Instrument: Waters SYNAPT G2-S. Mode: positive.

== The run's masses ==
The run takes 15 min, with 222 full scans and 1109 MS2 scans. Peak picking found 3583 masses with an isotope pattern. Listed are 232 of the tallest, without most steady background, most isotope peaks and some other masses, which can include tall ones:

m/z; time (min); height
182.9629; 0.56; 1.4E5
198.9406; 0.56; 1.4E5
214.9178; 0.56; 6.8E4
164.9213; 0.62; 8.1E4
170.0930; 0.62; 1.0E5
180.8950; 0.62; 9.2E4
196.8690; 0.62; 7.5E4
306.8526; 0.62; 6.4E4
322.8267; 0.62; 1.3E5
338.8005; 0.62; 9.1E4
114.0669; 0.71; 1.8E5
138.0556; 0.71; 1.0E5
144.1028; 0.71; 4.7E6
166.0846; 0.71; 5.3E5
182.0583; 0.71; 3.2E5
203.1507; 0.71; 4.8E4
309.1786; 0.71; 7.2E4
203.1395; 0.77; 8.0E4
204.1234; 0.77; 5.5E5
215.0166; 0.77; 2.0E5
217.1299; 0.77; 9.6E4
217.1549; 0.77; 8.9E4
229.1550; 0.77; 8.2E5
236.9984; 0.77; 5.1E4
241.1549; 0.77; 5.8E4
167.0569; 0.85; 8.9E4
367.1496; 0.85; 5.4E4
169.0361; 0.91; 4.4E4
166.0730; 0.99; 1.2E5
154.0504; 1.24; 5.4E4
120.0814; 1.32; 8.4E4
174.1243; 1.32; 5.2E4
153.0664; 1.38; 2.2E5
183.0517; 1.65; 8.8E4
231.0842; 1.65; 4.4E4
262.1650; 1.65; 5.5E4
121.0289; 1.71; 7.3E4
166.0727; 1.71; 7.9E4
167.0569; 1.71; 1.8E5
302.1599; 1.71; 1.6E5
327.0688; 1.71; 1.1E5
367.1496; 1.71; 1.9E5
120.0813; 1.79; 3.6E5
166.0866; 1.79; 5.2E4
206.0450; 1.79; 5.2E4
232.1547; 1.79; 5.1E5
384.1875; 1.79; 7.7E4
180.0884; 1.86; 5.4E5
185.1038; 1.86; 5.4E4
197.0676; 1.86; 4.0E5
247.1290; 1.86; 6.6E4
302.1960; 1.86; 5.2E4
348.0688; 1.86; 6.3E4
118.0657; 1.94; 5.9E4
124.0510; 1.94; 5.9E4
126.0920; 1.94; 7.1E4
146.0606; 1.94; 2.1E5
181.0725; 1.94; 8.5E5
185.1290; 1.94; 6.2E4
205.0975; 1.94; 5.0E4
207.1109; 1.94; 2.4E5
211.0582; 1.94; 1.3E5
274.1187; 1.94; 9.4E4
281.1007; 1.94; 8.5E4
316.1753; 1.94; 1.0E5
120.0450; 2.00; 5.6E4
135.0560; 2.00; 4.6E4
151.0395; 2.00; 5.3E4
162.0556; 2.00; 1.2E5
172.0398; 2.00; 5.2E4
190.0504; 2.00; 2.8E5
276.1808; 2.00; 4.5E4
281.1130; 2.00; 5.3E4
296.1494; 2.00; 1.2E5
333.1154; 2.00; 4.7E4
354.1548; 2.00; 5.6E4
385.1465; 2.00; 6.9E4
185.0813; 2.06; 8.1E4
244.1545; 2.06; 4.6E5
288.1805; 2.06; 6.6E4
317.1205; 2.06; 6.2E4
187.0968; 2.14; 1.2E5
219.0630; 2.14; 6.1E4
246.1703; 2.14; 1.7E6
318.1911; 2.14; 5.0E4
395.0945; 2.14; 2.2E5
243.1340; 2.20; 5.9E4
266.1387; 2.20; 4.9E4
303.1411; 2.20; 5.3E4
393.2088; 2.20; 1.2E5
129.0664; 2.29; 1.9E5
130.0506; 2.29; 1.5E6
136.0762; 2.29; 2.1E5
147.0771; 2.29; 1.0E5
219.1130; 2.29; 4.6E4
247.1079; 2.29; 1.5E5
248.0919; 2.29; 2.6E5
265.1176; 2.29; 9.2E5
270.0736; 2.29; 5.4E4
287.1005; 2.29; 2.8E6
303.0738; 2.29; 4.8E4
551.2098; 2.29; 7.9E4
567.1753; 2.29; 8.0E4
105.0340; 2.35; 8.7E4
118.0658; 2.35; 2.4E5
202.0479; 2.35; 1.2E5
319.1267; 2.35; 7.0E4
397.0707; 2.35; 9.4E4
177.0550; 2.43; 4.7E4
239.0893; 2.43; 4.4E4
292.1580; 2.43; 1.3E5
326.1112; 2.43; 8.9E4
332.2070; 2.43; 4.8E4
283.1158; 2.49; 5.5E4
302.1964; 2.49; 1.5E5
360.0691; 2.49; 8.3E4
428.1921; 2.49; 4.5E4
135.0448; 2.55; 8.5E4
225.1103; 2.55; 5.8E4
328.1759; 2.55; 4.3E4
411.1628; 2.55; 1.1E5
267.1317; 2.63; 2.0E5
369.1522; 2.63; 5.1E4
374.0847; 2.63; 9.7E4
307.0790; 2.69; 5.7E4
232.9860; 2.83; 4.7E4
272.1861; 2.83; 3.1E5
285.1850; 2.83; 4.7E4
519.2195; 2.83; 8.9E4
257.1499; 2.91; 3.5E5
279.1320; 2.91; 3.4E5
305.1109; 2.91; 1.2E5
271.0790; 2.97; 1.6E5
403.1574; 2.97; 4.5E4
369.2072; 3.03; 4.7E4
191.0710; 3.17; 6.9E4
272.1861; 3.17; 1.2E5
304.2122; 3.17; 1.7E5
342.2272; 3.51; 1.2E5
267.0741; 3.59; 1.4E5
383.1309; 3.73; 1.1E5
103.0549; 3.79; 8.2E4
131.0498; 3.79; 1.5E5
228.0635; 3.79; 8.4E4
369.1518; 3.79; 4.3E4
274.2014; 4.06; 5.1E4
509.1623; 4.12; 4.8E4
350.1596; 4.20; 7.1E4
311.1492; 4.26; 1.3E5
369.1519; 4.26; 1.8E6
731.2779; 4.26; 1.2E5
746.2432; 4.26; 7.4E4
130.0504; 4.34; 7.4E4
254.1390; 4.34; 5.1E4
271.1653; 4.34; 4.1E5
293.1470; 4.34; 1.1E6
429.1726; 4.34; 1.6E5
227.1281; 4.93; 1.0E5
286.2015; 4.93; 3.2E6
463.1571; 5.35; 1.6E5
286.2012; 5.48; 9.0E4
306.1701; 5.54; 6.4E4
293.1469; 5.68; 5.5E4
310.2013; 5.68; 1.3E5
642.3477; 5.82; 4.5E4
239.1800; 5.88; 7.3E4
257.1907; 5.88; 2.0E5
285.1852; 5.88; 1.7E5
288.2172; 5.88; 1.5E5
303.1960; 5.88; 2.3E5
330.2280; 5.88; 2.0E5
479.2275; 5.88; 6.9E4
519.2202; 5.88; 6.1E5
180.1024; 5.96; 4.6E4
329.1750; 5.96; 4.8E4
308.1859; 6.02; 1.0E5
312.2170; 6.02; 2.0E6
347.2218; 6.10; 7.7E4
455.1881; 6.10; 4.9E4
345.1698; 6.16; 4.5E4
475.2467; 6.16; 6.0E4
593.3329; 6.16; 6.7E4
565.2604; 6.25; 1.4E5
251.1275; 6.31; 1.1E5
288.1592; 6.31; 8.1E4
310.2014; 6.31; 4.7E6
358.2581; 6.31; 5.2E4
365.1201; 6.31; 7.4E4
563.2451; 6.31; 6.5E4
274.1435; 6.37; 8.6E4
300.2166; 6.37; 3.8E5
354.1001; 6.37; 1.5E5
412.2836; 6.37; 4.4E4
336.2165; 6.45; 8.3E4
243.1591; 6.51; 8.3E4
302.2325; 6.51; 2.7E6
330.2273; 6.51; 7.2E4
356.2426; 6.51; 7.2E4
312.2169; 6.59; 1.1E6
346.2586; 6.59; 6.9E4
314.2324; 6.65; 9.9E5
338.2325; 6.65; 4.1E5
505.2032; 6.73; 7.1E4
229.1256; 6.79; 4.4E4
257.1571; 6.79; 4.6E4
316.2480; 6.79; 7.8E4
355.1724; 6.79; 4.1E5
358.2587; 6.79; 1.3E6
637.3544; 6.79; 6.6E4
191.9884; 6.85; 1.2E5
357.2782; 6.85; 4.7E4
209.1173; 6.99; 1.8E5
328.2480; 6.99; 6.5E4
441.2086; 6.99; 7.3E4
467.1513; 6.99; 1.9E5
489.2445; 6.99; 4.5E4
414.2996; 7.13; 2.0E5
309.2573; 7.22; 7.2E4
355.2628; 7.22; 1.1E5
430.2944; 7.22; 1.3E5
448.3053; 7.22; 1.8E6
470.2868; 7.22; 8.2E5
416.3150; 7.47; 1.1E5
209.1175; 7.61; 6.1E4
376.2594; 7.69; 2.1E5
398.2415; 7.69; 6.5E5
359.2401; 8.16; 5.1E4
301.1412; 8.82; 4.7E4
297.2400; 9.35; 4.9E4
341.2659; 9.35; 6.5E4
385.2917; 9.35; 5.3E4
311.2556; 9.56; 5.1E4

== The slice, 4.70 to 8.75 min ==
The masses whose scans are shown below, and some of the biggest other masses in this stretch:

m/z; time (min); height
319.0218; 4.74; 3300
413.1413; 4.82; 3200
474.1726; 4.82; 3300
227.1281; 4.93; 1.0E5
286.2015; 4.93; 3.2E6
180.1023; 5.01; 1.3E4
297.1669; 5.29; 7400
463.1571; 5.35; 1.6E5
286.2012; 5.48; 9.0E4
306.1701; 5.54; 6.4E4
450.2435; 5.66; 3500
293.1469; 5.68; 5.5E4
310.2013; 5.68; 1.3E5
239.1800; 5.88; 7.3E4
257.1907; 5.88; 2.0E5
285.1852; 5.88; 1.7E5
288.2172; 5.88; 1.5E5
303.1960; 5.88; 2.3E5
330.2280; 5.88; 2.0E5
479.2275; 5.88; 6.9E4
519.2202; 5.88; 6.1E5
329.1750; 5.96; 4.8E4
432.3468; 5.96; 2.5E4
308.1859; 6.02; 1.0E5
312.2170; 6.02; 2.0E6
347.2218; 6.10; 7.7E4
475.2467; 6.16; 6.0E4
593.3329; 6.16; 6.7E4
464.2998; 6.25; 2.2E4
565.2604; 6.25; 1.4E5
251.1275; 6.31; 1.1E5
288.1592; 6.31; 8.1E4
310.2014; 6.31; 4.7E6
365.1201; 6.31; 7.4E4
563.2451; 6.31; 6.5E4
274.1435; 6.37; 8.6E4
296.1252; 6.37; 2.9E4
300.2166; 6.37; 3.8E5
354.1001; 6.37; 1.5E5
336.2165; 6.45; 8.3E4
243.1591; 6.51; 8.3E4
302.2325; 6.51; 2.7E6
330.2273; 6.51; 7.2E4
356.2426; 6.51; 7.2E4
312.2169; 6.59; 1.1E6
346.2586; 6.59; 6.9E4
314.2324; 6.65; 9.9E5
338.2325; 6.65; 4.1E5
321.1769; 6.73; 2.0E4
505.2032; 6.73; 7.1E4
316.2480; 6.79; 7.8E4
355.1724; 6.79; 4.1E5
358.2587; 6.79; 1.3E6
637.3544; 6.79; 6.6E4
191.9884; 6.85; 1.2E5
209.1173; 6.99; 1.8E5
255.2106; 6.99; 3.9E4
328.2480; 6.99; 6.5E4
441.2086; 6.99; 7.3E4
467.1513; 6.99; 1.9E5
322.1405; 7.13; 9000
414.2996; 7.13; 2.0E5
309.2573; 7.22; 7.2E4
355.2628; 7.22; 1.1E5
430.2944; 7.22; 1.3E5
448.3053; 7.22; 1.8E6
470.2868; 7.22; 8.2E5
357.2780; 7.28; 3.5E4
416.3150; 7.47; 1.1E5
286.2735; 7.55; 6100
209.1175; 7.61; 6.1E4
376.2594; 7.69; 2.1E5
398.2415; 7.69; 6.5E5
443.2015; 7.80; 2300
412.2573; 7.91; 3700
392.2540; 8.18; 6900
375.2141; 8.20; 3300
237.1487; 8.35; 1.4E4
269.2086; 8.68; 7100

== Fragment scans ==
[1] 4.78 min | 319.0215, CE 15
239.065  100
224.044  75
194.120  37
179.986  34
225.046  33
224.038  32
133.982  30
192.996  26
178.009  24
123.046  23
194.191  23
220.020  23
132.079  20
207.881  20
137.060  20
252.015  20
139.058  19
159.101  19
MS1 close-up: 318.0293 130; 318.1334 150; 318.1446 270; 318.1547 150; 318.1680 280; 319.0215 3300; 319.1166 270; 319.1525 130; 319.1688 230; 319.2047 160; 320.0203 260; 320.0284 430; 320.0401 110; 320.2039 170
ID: Losses from the precursor: SO3 to 239.065. Formula: undetermined. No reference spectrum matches.

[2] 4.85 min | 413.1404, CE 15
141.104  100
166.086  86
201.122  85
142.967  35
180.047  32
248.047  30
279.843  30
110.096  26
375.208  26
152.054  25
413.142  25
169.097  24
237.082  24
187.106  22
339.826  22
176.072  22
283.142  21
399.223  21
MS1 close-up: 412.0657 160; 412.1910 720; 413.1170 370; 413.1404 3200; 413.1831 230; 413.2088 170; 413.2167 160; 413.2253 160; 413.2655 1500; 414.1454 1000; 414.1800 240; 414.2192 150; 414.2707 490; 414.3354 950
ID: Low-mass fragments fit 141.104 C7H13N2O+, 110.096 C7H12N+. Formula: undetermined. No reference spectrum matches. The spectrum may be mixed.

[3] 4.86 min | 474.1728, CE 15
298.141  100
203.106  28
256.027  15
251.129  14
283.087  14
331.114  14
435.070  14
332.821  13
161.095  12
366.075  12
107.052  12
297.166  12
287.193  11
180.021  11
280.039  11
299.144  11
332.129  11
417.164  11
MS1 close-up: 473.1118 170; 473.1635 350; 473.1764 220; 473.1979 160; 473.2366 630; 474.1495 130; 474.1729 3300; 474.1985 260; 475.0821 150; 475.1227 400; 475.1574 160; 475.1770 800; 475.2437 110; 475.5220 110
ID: Ion C22H29NNaO9+, likely [M+Na]+ of C22H29NO9; structure open. Another ion of the same compound would help confirm this. Estimated probability 0.87.
Peaks:
- 161.095 C9H14NaO+
- 251.129 C14H19O4+
- 298.141 C16H21NNaO3+
- 331.114 C16H20NaO6+

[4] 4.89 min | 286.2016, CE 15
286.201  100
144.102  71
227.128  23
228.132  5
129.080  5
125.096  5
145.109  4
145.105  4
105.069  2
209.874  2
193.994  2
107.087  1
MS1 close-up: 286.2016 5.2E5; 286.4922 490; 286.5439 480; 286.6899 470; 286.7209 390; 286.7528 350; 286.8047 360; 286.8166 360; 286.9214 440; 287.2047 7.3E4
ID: The ion is C15H28NO4+. Estimated probability 0.99.
Peaks:
- 125.096 C8H13O+
- 144.102 C7H14NO2+
- 227.128 C12H19O4+ (loss of C3H9N)
- 286.201 C15H28NO4+ precursor

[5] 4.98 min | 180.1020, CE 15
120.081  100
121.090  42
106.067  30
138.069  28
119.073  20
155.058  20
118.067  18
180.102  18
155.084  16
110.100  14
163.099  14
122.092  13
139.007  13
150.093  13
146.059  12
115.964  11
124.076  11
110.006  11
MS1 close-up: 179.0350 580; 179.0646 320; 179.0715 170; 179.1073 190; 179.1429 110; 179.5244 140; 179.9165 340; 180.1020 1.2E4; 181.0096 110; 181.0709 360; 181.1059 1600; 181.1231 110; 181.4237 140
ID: The ion is C10H14NO2+. Estimated probability 0.99.
Peaks:
- 120.081 C8H10N+ (loss of C2H4O2)
- 124.076 C7H10NO+ (loss of C3H4O)
- 146.059 C9H8NO+
- 180.102 C10H14NO2+ precursor

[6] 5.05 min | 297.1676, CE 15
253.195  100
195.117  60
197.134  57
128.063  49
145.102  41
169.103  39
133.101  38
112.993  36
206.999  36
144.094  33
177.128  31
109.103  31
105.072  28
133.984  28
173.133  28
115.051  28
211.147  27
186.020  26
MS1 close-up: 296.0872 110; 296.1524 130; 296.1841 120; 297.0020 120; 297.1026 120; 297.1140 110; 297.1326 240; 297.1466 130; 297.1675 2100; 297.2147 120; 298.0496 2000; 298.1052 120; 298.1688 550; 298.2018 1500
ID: Low-mass fragments fit 173.133 C13H17+, 145.102 C11H13+, 133.101 C10H13+. Candidate ion formulas, none certain: C20H25S+ 0.29. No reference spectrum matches. The spectrum may be mixed.

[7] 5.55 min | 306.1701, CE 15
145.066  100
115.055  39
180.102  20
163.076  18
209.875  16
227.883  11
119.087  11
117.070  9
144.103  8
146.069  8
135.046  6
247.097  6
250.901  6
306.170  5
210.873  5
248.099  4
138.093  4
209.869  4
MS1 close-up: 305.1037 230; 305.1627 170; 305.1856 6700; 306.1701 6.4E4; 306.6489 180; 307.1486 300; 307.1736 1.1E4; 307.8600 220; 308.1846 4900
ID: The ion is C17H24NO4+. Estimated probability 0.99.
Peaks:
- 115.055 C9H7+
- 117.070 C9H9+
- 119.087 C9H11+
- 138.093 C8H12NO+
- 144.103 C7H14NO2+
- 145.066 C10H9O+
- 163.076 C10H11O2+
- 180.102 C10H14NO2+
- 247.097 C14H15O4+ (loss of C3H9N)
- 306.170 C17H24NO4+ precursor

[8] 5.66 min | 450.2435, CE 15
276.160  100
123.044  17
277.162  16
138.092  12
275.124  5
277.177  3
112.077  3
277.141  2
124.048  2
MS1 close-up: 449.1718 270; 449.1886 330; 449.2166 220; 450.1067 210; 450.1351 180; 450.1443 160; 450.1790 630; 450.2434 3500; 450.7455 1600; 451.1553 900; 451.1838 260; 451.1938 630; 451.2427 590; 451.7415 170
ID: Low-mass fragments fit 138.092 C8H12NO+. Candidate ion formulas, none certain: C19H36N3O9+ 0.08. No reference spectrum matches. The spectrum may be mixed.

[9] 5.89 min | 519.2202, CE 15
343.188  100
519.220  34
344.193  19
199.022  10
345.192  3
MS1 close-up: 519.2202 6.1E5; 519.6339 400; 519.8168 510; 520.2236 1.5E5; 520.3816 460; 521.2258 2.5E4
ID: Ion C25H36NaO10+, likely [M+Na]+ of C25H36O10; structure open. Estimated probability 0.93.
Peaks:
- 199.022 C6H8NaO6+
- 343.188 C19H28NaO4+
- 519.220 C25H36NaO10+ precursor

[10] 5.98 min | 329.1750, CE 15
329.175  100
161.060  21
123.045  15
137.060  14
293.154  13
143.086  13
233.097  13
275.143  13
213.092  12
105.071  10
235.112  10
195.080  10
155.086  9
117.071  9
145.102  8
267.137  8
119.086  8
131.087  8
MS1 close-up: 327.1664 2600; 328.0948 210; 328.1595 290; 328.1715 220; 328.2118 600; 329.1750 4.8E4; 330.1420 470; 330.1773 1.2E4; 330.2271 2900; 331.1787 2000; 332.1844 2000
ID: The ion is C20H25O4+. Estimated probability 1.00.
Peaks:
- 105.071 C8H9+
- 117.071 C9H9+
- 119.086 C9H11+
- 123.045 C7H7O2+
- 131.087 C10H11+
- 137.060 C8H9O2+
- 143.086 C11H11+
- 145.102 C11H13+
- 155.086 C12H11+
- 161.060 C10H9O2+
- 195.080 C14H11O+
- 213.092 C14H13O2+
- 233.097 C17H13O+
- 235.112 C17H15O+
- 267.137 C18H19O2+ (loss of C2H6O2)
- 275.143 C20H19O+ (loss of 3 H2O)
- 293.154 C20H21O2+ (loss of 2 H2O)
- 329.175 C20H25O4+ precursor

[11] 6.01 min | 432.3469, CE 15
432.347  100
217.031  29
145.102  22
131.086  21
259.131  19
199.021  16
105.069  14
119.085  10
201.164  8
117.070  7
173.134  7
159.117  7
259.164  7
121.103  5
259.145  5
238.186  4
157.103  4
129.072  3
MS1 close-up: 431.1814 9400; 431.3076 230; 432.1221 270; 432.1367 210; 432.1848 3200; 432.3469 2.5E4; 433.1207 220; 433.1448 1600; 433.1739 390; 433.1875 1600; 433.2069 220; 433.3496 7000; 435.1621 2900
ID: Ion formula probably C27H46NO3+. Estimated probability 0.73.
Peaks:
- 105.069 C8H9+
- 117.070 C9H9+
- 119.085 C9H11+
- 131.086 C10H11+
- 145.102 C11H13+
- 157.103 C12H13+
- 159.117 C12H15+
- 201.164 C15H21+
- 432.347 C27H46NO3+ precursor

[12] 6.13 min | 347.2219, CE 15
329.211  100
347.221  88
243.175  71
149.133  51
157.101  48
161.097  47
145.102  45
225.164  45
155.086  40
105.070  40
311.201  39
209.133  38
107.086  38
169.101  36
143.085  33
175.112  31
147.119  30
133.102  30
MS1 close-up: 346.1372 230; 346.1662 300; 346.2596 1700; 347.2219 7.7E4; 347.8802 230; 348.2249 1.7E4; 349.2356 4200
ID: Ion C21H31O4+, likely [M+H]+ of C21H30O4; structure open. Estimated probability 0.72.
Peaks:
- 105.070 C8H9+
- 107.086 C8H11+
- 133.102 C10H13+
- 143.085 C11H11+
- 145.102 C11H13+
- 149.133 C11H17+
- 155.086 C12H11+
- 157.101 C12H13+
- 161.097 C11H13O+
- 169.101 C13H13+
- 175.112 C12H15O+
- 225.164 C17H21+
- 243.175 C17H23O+
- 311.201 C21H27O2+ (loss of 2 H2O)
- 329.211 C21H29O3+ (loss of H2O)
- 347.221 C21H31O4+ precursor
Chance of each structure:
- CC12CCCC=C1CCC1C2C(=O)CC2(C)C1CCC2(O)C(=O)CO as [M+H]+ (0.21)
- Tetrahydrocortisone, CC12CCC(O)CC1CCC1C2C(=O)CC2(C)C1CCC2(O)C(=O)CO as [M+H-H2O]+ (0.09)
- CC12CCCC1C1CCC3=CC(=O)C(C(=O)CO)CC3(CO)C1CC2 as [M+H]+ (0.04)
- CC12CC(=O)C3C(CCC4CC(O)CCC43C)C1C=CC2C(=O)CO as [M+H]+ (in silico) (0.03)
- other (0.63)

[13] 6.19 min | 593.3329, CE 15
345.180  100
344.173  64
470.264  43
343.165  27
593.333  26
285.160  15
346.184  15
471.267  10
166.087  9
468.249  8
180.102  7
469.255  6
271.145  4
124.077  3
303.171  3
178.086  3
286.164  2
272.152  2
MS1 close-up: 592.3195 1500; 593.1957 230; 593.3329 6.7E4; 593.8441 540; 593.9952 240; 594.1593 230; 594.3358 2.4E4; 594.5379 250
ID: Ion C33H45N4O6+, likely [M+H]+ of C33H44N4O6; structure open. Estimated probability 0.97.
Peaks:
- 166.087 C9H12NO2+
- 180.102 C10H14NO2+
- 271.145 C16H19N2O2+
- 285.160 C17H21N2O2+
- 343.165 C19H23N2O4+
- 345.180 C19H25N2O4+
- 468.249 C26H34N3O5+
- 469.255 C28H37O6+
- 470.264 C26H36N3O5+
- 593.333 C33H45N4O6+ precursor
Chance of each structure for C33H44N4O6 [M+H]+:
- Urobilinogen, CCC1=C(C)C(Cc2[nH]c(Cc3[nH]c(CC4NC(=O)C(C)=C4CC)c(C)c3CCC(=O)O)c(CCC(=O)O)c2C)NC1=O (0.49)
- CCC1=C(C)C(Cc2[nH]c(Cc3[nH]c(CC4NC(=O)C(CC)=C4C)c(C)c3CCC(=O)O)c(CCC(=O)O)c2C)NC1=O (0.03)
- CCC=C(C)C(Cc1[nH]c(C=C2N=C(CC3NC(=O)C(C)=C3CC)C(C)=C2CCC(=O)O)c(CCC(=O)O)c1C)NC=O (0.03)
- other (0.45)

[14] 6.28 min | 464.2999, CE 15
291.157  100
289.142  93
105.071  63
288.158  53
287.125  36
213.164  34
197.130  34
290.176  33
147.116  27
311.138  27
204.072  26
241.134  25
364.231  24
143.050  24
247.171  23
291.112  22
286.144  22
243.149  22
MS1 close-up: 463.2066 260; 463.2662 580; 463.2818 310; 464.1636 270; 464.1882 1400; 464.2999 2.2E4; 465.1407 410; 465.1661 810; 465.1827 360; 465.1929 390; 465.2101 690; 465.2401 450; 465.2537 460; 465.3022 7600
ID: Low-mass fragments fit 105.071 C8H9+. Formula: undetermined. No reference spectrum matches.

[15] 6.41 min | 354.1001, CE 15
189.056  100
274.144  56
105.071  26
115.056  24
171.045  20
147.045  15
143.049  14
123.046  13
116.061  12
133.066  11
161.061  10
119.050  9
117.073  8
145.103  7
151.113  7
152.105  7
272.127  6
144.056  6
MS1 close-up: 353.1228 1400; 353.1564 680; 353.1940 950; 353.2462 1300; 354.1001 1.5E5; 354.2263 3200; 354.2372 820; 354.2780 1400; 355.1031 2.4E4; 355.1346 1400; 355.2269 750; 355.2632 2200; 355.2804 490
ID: Ion C16H20NO6S+, likely [M+H]+ of C16H19NO6S; structure open. Estimated probability 0.95.
Peaks:
- 105.071 C8H9+
- 117.073 C6H13S+
- 119.050 C8H7O+
- 143.049 C10H7O+
- 147.045 C9H7O2+
- 151.113 C10H15O+
- 161.061 C10H9O2+
- 171.045 C11H7O2+
- 189.056 C11H9O3+
- 272.127 C16H18NO3+ (loss of H2O3S)
- 274.144 C16H20NO3+ (loss of SO3)
Chance of each structure for C16H19NO6S [M+H]+:
- O=C(C=CC=Cc1ccc(O)c(OS(=O)(=O)O)c1)N1CCCCC1 (in silico) (0.08)
- O=C(C=CC=Cc1ccc(OS(=O)(=O)O)c(O)c1)N1CCCCC1 (in silico) (0.07)
- other (0.85)

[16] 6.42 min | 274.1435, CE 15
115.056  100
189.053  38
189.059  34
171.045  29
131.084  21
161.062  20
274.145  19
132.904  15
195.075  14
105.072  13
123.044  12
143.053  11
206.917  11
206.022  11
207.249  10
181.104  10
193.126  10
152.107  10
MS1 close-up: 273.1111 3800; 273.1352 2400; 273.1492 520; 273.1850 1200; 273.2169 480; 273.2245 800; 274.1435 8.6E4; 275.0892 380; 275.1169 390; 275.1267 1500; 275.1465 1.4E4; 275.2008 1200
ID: Elutes with scan 15, whose fragments include this mass, so it may be a piece formed before the scan. Going by this scan only: The ion is C16H20NO3+. Estimated probability 0.97.
Peaks:
- 115.056 C9H7+
- 123.044 C7H7O2+
- 152.107 C9H14NO+
- 171.045 C11H7O2+
- 189.053 C11H9O3+ (loss of C5H11N)
- 274.145 C16H20NO3+ precursor

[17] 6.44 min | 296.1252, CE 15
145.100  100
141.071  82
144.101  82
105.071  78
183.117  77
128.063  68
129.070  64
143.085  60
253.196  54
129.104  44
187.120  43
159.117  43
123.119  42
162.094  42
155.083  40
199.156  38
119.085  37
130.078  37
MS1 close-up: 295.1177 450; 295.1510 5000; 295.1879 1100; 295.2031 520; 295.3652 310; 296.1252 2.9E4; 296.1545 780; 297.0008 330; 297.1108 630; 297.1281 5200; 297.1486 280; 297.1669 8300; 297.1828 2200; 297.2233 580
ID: The ion is C16H19NNaO3+. Another ion of the same compound would help confirm this. Estimated probability 0.95.
Peaks:
- 105.071 C8H9+
- 119.085 C9H11+
- 129.070 C10H9+
- 141.071 C11H9+
- 143.085 C11H11+
- 144.101 C7H14NO2+
- 159.117 C12H15+
- 183.117 C14H15+

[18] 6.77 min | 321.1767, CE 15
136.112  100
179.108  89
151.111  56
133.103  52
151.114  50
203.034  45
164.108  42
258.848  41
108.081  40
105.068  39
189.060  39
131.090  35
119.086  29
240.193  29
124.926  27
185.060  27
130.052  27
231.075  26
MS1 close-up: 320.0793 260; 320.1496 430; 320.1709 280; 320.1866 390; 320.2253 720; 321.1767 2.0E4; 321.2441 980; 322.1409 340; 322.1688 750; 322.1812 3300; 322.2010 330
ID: Low-mass fragments fit 136.112 C9H14N+, 133.103 C10H13+, 119.086 C9H11+, 108.081 C7H10N+. Formula: undetermined. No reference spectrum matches.

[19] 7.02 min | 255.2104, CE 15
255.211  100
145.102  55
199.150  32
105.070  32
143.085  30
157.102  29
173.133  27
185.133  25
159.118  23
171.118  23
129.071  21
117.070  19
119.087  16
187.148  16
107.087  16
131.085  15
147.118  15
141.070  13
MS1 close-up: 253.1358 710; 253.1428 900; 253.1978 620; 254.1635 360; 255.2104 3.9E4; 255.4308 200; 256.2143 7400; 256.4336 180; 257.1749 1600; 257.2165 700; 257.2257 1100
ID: The ion is C19H27+. Estimated probability 0.97.
Peaks:
- 105.070 C8H9+
- 107.087 C8H11+
- 117.070 C9H9+
- 119.087 C9H11+
- 129.071 C10H9+
- 131.085 C10H11+
- 141.070 C11H9+
- 143.085 C11H11+
- 145.102 C11H13+
- 147.118 C11H15+
- 157.102 C12H13+ (loss of C7H14)
- 159.118 C12H15+ (loss of C7H12)
- 171.118 C13H15+ (loss of C6H12)
- 173.133 C13H17+ (loss of C6H10)
- 185.133 C14H17+ (loss of C5H10)
- 187.148 C14H19+ (loss of C5H8)
- 199.150 C15H19+ (loss of C4H8)
- 255.211 C19H27+ precursor

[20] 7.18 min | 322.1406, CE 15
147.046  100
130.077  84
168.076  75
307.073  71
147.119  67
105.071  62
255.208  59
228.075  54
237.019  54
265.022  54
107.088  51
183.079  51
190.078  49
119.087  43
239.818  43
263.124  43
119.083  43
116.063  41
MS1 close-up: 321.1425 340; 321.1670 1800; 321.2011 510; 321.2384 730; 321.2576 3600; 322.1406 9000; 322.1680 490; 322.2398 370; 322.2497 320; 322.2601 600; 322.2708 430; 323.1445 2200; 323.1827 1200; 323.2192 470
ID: Ion formula probably C18H19F3NO+. This scan alone may not settle the call. Some main peaks are unassigned, so the spectrum may be mixed.

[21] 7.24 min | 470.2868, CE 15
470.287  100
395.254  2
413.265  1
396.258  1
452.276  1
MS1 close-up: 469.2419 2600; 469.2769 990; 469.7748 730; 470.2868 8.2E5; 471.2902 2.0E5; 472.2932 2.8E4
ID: Ion C26H41NNaO5+, likely [M+Na]+ of C26H41NO5; structure open. Estimated probability 0.91. Class: Steroids and steroid derivatives.
Peaks:
- 395.254 C24H36NaO3+ (loss of C2H5NO2)
- 413.265 C24H38NaO4+ (loss of C2H3NO)
- 452.276 C26H39NNaO4+ (loss of H2O)
- 470.287 C26H41NNaO5+ precursor
Chance of each structure for C26H41NO5 [M+Na]+:
- CC(CCC(=O)NCC(=O)O)C1CCC2C3CCC4CC(=O)CCC4(C)C3CC(O)C12C (in silico) (0.14)
- CC(CCC(=O)NCC(=O)O)C1CCC2C3C(O)CC4CC(=O)CCC4(C)C3CCC12C (in silico) (0.04)
- CC(CCC(=O)NCC(=O)O)C1CCC2C3C(O)CC4CCCCC4(C)C3CC(=O)C12C (in silico) (0.03)
- other (0.79)

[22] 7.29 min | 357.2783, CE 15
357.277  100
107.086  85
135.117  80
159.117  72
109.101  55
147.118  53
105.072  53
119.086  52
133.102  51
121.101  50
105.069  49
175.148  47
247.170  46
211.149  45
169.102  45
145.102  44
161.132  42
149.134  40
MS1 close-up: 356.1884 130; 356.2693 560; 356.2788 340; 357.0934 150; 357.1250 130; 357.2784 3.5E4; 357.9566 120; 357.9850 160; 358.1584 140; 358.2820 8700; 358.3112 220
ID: Ion formula probably C24H37O2+. Estimated probability 0.86.
Peaks:
- 105.069 C8H9+
- 107.086 C8H11+
- 109.101 C8H13+
- 119.086 C9H11+
- 121.101 C9H13+
- 133.102 C10H13+
- 135.117 C10H15+
- 145.102 C11H13+
- 147.118 C11H15+
- 149.134 C11H17+
- 159.117 C12H15+
- 161.132 C12H17+
- 169.102 C13H13+
- 175.148 C13H19+
- 211.149 C16H19+
- 247.170 C16H23O2+
- 357.277 C24H37O2+ precursor

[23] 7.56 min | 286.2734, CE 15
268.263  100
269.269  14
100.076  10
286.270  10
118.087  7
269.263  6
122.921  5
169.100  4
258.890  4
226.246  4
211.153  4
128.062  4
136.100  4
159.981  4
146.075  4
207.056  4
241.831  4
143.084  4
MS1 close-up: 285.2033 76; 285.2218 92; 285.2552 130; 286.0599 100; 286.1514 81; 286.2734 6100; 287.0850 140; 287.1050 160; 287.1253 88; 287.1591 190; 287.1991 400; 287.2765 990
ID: The ion is C17H36NO2+. Estimated probability 0.96.
Peaks:
- 100.076 C5H10NO+
- 118.087 C5H12NO2+
- 268.263 C17H34NO+ (loss of H2O)

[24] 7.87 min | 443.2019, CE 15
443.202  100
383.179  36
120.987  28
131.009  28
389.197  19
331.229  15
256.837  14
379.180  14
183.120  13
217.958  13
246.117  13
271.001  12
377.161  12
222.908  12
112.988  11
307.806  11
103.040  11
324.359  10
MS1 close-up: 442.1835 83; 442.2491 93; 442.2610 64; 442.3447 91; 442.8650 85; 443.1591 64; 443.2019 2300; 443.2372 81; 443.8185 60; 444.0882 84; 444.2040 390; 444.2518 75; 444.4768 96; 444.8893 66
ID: Losses from the precursor: C2H4O2 to 383.179. Formula: undetermined. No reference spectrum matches.

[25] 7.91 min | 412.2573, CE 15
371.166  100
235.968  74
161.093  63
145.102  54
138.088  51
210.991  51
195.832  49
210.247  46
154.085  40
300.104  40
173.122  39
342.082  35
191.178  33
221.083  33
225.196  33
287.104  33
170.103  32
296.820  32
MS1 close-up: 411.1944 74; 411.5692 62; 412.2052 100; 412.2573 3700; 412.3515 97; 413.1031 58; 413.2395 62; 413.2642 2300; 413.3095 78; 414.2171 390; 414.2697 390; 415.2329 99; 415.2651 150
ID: Low-mass fragments fit 145.102 C11H13+. Formula: undetermined. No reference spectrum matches.

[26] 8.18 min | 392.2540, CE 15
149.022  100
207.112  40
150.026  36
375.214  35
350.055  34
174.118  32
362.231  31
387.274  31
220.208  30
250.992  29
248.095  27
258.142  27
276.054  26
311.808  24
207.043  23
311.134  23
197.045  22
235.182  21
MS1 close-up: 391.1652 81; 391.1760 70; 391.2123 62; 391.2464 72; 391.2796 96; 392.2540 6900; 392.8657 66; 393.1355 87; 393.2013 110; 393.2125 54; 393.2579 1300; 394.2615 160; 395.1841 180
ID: Ion formula probably C21H39KNO3+. Another ion of the same compound would help confirm this. Some main peaks are unassigned, so the spectrum may be mixed.

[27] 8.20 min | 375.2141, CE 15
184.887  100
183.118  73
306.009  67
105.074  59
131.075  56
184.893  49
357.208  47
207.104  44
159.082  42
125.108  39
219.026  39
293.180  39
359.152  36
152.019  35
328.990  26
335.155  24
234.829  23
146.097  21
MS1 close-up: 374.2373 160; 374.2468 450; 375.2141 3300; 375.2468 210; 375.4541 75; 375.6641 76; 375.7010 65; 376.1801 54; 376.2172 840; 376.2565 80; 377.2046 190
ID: Low-mass fragments fit 146.097 C10H12N+, 125.108 C7H13N2+. Formula: undetermined. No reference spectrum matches.

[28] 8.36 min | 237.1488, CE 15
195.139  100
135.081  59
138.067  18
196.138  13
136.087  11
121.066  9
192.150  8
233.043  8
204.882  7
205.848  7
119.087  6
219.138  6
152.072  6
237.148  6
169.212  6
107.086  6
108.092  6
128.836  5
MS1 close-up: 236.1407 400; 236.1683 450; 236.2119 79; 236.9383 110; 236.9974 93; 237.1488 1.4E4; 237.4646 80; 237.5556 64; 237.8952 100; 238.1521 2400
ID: The ion is C14H21O3+. Estimated probability 0.97.
Peaks:
- 107.086 C8H11+
- 119.087 C9H11+
- 121.066 C8H9O+
- 135.081 C9H11O+
- 195.139 C12H19O2+ (loss of C2H2O)
- 219.138 C14H19O2+ (loss of H2O)
- 237.148 C14H21O3+ precursor
Chance of each structure for C14H20O3 [M+H]+:
- Asperfuranone A, CC=CC1=CC(=O)C(C)(C=CCCC(C)O)O1 (0.08)
- (5-methoxy-2,3-dimethyl-6-propylphenyl) acetate, CCCc1c(OC)cc(C)c(C)c1OC(C)=O (0.08)
- other (0.84)

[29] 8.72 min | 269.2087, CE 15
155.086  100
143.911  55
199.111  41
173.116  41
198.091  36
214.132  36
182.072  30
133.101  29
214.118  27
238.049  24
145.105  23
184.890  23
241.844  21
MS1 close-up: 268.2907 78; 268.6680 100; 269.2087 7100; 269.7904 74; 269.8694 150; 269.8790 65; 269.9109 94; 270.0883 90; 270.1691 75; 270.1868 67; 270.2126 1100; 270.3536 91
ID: Formula: undetermined. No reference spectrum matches.

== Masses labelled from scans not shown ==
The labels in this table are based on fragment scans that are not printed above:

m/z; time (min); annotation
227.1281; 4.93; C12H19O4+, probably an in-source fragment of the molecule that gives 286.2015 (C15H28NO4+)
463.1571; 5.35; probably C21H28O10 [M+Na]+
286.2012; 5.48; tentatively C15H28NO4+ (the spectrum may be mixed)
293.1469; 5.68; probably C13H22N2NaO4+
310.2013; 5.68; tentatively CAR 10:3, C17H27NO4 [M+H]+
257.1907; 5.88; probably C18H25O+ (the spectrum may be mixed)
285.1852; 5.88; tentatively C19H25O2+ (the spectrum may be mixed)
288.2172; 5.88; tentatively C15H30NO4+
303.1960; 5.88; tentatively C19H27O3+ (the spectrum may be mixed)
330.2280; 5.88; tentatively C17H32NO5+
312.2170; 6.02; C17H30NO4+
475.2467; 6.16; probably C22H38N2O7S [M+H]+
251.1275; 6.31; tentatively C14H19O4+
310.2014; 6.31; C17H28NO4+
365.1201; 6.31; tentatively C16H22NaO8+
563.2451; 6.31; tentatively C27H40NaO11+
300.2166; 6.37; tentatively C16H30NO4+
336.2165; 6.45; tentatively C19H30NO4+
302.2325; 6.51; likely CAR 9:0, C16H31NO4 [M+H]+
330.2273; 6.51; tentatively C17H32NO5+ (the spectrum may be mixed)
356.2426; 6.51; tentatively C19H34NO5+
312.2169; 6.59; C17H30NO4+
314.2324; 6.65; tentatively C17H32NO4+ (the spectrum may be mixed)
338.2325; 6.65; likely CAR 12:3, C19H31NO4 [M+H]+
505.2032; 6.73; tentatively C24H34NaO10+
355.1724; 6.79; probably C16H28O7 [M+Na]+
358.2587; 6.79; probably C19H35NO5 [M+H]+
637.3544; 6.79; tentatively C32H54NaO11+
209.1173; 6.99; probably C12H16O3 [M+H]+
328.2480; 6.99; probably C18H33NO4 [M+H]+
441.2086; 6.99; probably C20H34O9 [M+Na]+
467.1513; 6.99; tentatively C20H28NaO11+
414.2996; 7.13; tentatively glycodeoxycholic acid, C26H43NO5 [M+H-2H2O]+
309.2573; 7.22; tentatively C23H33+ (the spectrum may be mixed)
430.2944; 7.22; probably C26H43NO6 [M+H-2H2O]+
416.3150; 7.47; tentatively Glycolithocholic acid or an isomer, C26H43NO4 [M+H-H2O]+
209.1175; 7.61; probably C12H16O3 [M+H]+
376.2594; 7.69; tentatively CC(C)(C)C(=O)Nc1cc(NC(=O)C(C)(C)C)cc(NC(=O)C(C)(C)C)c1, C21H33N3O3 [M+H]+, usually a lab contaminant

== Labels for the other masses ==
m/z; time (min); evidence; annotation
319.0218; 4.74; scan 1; unassigned
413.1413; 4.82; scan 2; unassigned
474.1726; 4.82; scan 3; probably C22H29NO9 [M+Na]+
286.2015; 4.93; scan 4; C15H28NO4+
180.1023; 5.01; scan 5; C10H14NO2+
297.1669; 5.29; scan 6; unassigned
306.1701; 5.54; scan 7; C17H24NO4+
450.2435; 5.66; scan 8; unassigned
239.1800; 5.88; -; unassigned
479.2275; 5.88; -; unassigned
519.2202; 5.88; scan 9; probably C25H36O10 [M+Na]+
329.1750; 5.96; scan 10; C20H25O4+
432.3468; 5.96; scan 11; tentatively C27H46NO3+
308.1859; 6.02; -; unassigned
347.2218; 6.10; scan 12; probably C21H30O4 [M+H]+
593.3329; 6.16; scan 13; probably C33H44N4O6 [M+H]+
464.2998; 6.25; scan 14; unassigned
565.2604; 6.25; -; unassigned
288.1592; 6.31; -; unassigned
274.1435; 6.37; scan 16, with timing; C16H20NO3+, probably an in-source fragment of the molecule that gives 354.1001 (C16H19NO6S)
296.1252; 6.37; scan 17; probably C16H19NNaO3+
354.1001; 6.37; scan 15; probably C16H19NO6S [M+H]+
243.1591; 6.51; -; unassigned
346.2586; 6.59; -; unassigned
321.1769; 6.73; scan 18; unassigned
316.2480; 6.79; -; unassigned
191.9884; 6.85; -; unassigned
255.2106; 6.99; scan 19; C19H27+
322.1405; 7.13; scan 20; tentatively C18H19F3NO+ (the spectrum may be mixed)
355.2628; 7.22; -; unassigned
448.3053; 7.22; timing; probably [M+H]+ of the molecule that gives 470.2868 (C26H41NO5)
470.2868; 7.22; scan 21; probably C26H41NO5 [M+Na]+
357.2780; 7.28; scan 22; tentatively C24H37O2+
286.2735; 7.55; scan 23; C17H36NO2+
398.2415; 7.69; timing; probably [M+Na]+ of the molecule that gives 376.2594 (C21H33N3O3), usually a lab contaminant
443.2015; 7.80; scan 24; unassigned
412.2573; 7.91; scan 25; unassigned
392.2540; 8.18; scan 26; tentatively C21H39KNO3+ (the spectrum may be mixed)
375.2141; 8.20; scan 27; unassigned
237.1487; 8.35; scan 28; C14H21O3+
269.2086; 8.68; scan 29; unassigned

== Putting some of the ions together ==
- At 6.37 min, 2 masses probably come from one molecule, C16H19NO6S: 354.1001 [M+H]+ and 274.1435 fragment.
- At 7.22 min, 2 masses probably come from one molecule, C26H41NO5: 470.2868 [M+Na]+ and 448.3053 [M+H]+.
- At 7.69 min, 2 masses probably come from one molecule, tentatively CC(C)(C)C(=O)Nc1cc(NC(=O)C(C)(C)C)cc(NC(=O)C(C)(C)C)c1 (C21H33N3O3), usually a lab contaminant: 376.2594 [M+H]+ and 398.2415 [M+Na]+.